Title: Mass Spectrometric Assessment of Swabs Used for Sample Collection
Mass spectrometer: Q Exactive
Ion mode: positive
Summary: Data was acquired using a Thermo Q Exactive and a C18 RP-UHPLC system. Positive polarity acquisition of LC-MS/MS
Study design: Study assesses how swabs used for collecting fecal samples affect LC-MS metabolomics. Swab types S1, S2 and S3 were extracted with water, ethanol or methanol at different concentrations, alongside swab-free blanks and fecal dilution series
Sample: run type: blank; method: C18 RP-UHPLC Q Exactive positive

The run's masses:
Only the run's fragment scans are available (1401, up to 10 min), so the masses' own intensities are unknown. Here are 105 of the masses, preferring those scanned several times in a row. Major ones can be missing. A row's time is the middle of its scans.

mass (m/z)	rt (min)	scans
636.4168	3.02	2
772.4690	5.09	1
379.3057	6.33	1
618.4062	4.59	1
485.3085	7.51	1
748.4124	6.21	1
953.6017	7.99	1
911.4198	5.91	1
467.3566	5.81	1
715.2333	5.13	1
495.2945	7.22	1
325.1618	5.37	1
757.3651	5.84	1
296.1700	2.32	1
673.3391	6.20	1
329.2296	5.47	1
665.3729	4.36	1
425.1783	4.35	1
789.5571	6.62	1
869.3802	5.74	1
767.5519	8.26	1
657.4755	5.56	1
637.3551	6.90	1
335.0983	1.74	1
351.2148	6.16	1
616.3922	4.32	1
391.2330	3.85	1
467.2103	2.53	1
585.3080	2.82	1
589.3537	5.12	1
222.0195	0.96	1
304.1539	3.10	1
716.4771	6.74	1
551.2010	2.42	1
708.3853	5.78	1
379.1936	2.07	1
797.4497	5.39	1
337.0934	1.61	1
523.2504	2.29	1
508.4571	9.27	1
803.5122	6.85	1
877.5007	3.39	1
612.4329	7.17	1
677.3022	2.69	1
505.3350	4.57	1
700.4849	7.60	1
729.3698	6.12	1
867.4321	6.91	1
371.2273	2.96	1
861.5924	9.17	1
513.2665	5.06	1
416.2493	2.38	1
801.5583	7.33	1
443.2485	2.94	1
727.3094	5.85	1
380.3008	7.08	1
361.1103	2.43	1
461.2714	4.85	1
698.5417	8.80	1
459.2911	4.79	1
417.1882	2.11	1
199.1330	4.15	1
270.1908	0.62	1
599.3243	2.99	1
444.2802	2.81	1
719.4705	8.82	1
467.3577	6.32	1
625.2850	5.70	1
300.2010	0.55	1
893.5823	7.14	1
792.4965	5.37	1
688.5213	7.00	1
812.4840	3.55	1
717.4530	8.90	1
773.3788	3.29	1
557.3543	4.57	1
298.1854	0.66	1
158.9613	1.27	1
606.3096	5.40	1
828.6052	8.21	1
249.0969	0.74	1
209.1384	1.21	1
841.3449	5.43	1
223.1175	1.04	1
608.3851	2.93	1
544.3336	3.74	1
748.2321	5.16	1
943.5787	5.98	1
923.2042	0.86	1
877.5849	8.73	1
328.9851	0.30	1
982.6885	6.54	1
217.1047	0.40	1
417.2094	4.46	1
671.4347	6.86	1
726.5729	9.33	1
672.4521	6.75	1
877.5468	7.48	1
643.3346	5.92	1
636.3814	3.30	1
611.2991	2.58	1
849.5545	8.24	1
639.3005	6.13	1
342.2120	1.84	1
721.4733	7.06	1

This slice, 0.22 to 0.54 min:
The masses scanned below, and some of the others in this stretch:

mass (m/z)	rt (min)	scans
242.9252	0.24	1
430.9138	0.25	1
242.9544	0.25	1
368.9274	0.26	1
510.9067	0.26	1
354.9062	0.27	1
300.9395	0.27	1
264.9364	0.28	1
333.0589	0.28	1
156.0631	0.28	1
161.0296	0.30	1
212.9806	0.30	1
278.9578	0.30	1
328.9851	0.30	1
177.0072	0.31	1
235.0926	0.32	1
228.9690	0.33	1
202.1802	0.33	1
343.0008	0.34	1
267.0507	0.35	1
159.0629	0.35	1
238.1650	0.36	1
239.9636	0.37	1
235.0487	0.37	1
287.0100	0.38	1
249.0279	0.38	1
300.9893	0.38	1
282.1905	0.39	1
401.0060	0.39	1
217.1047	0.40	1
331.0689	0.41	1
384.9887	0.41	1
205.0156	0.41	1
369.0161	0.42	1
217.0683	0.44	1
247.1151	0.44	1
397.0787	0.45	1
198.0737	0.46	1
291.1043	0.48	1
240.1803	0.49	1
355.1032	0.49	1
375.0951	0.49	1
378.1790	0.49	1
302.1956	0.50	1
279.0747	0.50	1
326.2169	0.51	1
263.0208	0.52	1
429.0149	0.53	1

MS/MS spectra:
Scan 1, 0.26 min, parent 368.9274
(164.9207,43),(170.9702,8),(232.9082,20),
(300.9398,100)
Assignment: Likely inorganic or metal-containing ion.

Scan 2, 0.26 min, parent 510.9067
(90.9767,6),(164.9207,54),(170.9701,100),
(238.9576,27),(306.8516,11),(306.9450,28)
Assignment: Likely inorganic or metal-containing ion.

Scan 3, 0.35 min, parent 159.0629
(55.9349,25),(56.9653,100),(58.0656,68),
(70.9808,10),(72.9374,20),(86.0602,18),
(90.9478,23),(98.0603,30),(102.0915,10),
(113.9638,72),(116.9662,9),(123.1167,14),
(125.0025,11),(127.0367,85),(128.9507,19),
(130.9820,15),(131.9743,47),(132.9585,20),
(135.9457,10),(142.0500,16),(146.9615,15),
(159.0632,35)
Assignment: Precursor loses CH4O to 127.0367. Low-mass fragments fit 86.0602 C4H8NO+.

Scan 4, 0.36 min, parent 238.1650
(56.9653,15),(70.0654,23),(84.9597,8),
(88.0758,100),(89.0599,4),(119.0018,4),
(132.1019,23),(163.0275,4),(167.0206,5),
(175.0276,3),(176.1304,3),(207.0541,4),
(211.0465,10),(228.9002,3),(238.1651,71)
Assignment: Likely formula C10H23NO5 ([M+H]+, ion C10H24NO5+). This scan alone may not settle the call.
Peaks: 238.1651: C10H24NO5+ precursor; 132.1019: C6H14NO2+; 88.0758: C4H10NO+; 70.0654: C4H8N+
Chance of each structure for C10H23NO5 [M+H]+: OCCNCCOCCOCCOCCO 0.32; not listed 0.68

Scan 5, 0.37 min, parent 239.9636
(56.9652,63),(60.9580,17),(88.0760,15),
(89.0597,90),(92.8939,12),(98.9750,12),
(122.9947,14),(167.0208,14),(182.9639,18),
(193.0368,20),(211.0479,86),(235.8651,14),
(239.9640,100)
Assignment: Unassigned.

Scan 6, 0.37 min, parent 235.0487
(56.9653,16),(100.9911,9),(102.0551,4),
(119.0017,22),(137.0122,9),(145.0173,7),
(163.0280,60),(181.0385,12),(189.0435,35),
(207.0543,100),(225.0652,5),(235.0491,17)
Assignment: Likely metal adduct ion.

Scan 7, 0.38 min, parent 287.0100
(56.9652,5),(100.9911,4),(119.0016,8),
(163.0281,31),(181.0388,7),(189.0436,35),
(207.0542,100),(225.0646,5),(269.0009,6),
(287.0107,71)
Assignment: Likely metal adduct ion.

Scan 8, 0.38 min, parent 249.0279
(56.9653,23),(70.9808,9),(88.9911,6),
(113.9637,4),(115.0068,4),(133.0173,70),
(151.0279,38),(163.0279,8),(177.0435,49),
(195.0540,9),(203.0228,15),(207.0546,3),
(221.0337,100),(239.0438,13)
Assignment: Reads as calcium adduct ion (CaC7H13O7+).

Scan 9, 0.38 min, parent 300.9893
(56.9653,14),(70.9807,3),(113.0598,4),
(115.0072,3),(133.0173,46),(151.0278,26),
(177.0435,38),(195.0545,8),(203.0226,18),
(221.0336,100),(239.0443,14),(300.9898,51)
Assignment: Reads as calcium adduct ion (CaC6H13O9S+).

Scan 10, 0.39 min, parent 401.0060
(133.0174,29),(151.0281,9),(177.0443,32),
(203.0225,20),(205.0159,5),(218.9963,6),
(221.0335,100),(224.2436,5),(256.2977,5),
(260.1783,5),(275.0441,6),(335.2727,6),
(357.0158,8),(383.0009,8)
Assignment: Likely metal adduct ion.

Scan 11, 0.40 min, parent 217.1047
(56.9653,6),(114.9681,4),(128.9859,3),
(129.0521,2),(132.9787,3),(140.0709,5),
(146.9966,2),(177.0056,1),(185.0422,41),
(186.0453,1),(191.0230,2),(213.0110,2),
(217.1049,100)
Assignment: Best ion formula, uncertain: C8H18NaO5+.

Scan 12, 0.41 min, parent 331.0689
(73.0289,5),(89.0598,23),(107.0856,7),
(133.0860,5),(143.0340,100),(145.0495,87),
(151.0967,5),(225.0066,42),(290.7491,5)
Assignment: Likely formula C10H18O10S ([M+H]+, ion C10H19O10S+).
Peaks: 225.0066: C6H9O7S+; 151.0967: C6H15O4+; 145.0495: C6H9O4+; 143.0340: C6H7O4+; 107.0856: C8H11+; 89.0598: C4H9O2+; 73.0289: C3H5O2+
Chance of each structure for C10H18O10S [M+H]+: O=C(CC(C(=O)O)S(=O)(=O)O)OCCOCCOCCO 0.27; O=C(O)CC(C(=O)OCCOCCOCCO)S(=O)(=O)O (in silico) 0.13; not listed 0.60

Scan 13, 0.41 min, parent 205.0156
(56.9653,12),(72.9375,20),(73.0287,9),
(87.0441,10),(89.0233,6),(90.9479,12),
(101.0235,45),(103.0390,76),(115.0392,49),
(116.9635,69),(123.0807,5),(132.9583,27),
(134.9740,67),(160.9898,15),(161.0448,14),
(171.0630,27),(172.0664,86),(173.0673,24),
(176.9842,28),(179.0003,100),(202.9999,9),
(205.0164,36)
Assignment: Reads as iron adduct ion (FeC6H13O4+).

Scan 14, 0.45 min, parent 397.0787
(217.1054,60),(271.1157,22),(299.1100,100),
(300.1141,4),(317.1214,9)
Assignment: Best ion formula, uncertain: C12H22NaO11S+.
Peaks: 317.1214: C12H22NaO8+ loss of SO3; 299.1100: C12H20NaO7+ loss of H2O4S; 271.1157: C11H20NaO6+; 217.1054: C8H18NaO5+
Chance of each structure for C12H22O11S [M+Na]+: O=C(O)CC(C(=O)OCCOCCOCCOCCO)S(=O)(=O)O (in silico) 0.10; not listed 0.90

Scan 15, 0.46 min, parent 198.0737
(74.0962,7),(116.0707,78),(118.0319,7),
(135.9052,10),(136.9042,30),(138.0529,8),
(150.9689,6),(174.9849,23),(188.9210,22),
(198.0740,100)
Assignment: Likely formula C7H13NO4 ([M+Na]+, ion C7H13NNaO4+). Another ion of the same compound would help confirm this.
Peaks: 198.0740: C7H13NNaO4+ precursor; 138.0529: C5H9NNaO2+ loss of C2H4O2; 116.0707: C5H10NO2+ loss of C2H3NaO2; 74.0962: C4H12N+

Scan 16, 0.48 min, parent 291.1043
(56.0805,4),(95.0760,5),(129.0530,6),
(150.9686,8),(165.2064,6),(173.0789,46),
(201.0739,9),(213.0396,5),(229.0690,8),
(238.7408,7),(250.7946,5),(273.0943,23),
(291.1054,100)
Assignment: Formula candidates: C10H20NaO8+ 0.73. The first would be C10H20O8 as [M+Na]+. Assuming C10H20NaO8+: fragment formulas: 273.0943 C10H18NaO7+, 229.0690 C8H14NaO6+, 201.0739 C7H14NaO5+, 173.0789 C6H14NaO4+, 129.0530 C4H10NaO3+. Precursor loses H2O to 273.0943.

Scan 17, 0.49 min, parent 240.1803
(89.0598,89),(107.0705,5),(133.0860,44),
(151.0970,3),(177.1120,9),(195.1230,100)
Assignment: Likely 3,6,9,12-Tetraoxatetradecan-1-ol, CCOCCOCCOCCOCCO (C10H22O5, [M+NH4]+). Class: Organooxygen compounds.
Peaks: 195.1230: C8H19O5+ loss of C2H7N; 107.0705: C4H11O3+ from *OCCOCCO; 89.0598: C4H9O2+
Chance of each structure for C10H22O5 [M+NH4]+: 3,6,9,12-Tetraoxatetradecan-1-ol, CCOCCOCCOCCOCCO 0.73; not listed 0.27

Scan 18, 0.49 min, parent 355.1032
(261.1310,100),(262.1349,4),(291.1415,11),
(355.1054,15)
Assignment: Likely formula C11H24O9S ([M+Na]+, ion C11H24NaO9S+).
Peaks: 355.1054: C11H24NaO9S+ precursor; 291.1415: C11H24NaO7+ loss of O2S; 261.1310: C10H22NaO6+ loss of CH2O3S
Chance of each structure for C11H24O9S [M+Na]+: O=S(O)OCOCCOCCOCCOCCOCCO (in silico) 0.14; not listed 0.86

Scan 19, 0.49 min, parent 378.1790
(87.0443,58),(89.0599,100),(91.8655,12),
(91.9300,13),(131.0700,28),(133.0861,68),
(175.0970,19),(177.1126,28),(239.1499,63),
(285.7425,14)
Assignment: Low-mass fragments fit 89.0599 C4H9O2+, 87.0443 C4H7O2+. Possible markers: 89.0599 (polyethylene glycol unit).

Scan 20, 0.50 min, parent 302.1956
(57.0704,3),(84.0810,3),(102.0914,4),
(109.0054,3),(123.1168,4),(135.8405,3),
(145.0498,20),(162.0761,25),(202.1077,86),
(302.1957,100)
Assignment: Likely CC1(C)CC(O)CC(C)(C)N1CCOC(=O)CCC(=O)O (C15H27NO5, [M+H]+).
Peaks: 302.1957: C15H28NO5+ precursor; 202.1077: C9H16NO4+; 162.0761: C6H12NO4+; 145.0498: C6H9O4+ from *CCOC(=O)CCC(=O)O; 123.1168: C9H15+; 102.0914: C5H12NO+
Chance of each structure for C15H27NO5 [M+H]+: CC1(C)CC(O)CC(C)(C)N1CCOC(=O)CCC(=O)O 0.73; not listed 0.27

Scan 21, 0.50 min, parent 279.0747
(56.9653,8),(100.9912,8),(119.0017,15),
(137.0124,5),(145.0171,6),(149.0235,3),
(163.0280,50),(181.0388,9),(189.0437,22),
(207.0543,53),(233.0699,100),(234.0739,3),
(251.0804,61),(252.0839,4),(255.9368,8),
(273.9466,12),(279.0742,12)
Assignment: Likely metal adduct ion.

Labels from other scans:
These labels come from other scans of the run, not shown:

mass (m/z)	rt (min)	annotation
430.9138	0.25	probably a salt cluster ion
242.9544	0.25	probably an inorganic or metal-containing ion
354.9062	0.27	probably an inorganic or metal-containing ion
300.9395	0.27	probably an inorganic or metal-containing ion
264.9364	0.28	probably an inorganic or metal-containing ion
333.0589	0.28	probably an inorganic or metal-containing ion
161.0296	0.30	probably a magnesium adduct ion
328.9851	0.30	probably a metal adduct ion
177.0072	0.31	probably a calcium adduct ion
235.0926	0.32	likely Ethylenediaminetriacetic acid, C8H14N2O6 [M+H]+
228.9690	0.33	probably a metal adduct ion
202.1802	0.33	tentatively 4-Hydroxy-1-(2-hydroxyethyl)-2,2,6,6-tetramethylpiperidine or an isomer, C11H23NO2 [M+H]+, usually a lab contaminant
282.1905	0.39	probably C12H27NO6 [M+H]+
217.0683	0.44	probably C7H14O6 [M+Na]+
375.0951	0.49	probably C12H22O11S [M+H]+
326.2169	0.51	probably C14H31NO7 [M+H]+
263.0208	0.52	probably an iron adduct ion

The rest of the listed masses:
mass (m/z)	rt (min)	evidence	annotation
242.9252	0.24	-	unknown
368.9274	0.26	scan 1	probably an inorganic or metal-containing ion
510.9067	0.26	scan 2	probably an inorganic or metal-containing ion
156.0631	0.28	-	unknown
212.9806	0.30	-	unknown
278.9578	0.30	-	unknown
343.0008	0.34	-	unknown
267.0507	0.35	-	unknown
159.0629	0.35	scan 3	unknown
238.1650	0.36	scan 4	probably C10H23NO5 [M+H]+
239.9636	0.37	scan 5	unknown
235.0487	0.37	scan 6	probably a metal adduct ion
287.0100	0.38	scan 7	probably a metal adduct ion
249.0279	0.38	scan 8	probably a calcium adduct ion
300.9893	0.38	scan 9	probably a calcium adduct ion
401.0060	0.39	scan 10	probably a metal adduct ion
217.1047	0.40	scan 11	tentatively C8H18NaO5+
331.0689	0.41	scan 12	probably C10H18O10S [M+H]+
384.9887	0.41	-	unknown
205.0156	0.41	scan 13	probably an iron adduct ion
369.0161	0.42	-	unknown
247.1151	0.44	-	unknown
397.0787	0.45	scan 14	tentatively C12H22NaO11S+
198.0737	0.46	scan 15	probably C7H13NO4 [M+Na]+
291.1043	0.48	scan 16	unknown
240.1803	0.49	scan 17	likely 3,6,9,12-Tetraoxatetradecan-1-ol, C10H22O5 [M+NH4]+, usually a lab contaminant
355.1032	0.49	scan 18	probably C11H24O9S [M+Na]+
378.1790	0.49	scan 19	unknown
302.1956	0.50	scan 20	likely CC1(C)CC(O)CC(C)(C)N1CCOC(=O)CCC(=O)O, C15H27NO5 [M+H]+, usually a lab contaminant
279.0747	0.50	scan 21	probably a metal adduct ion
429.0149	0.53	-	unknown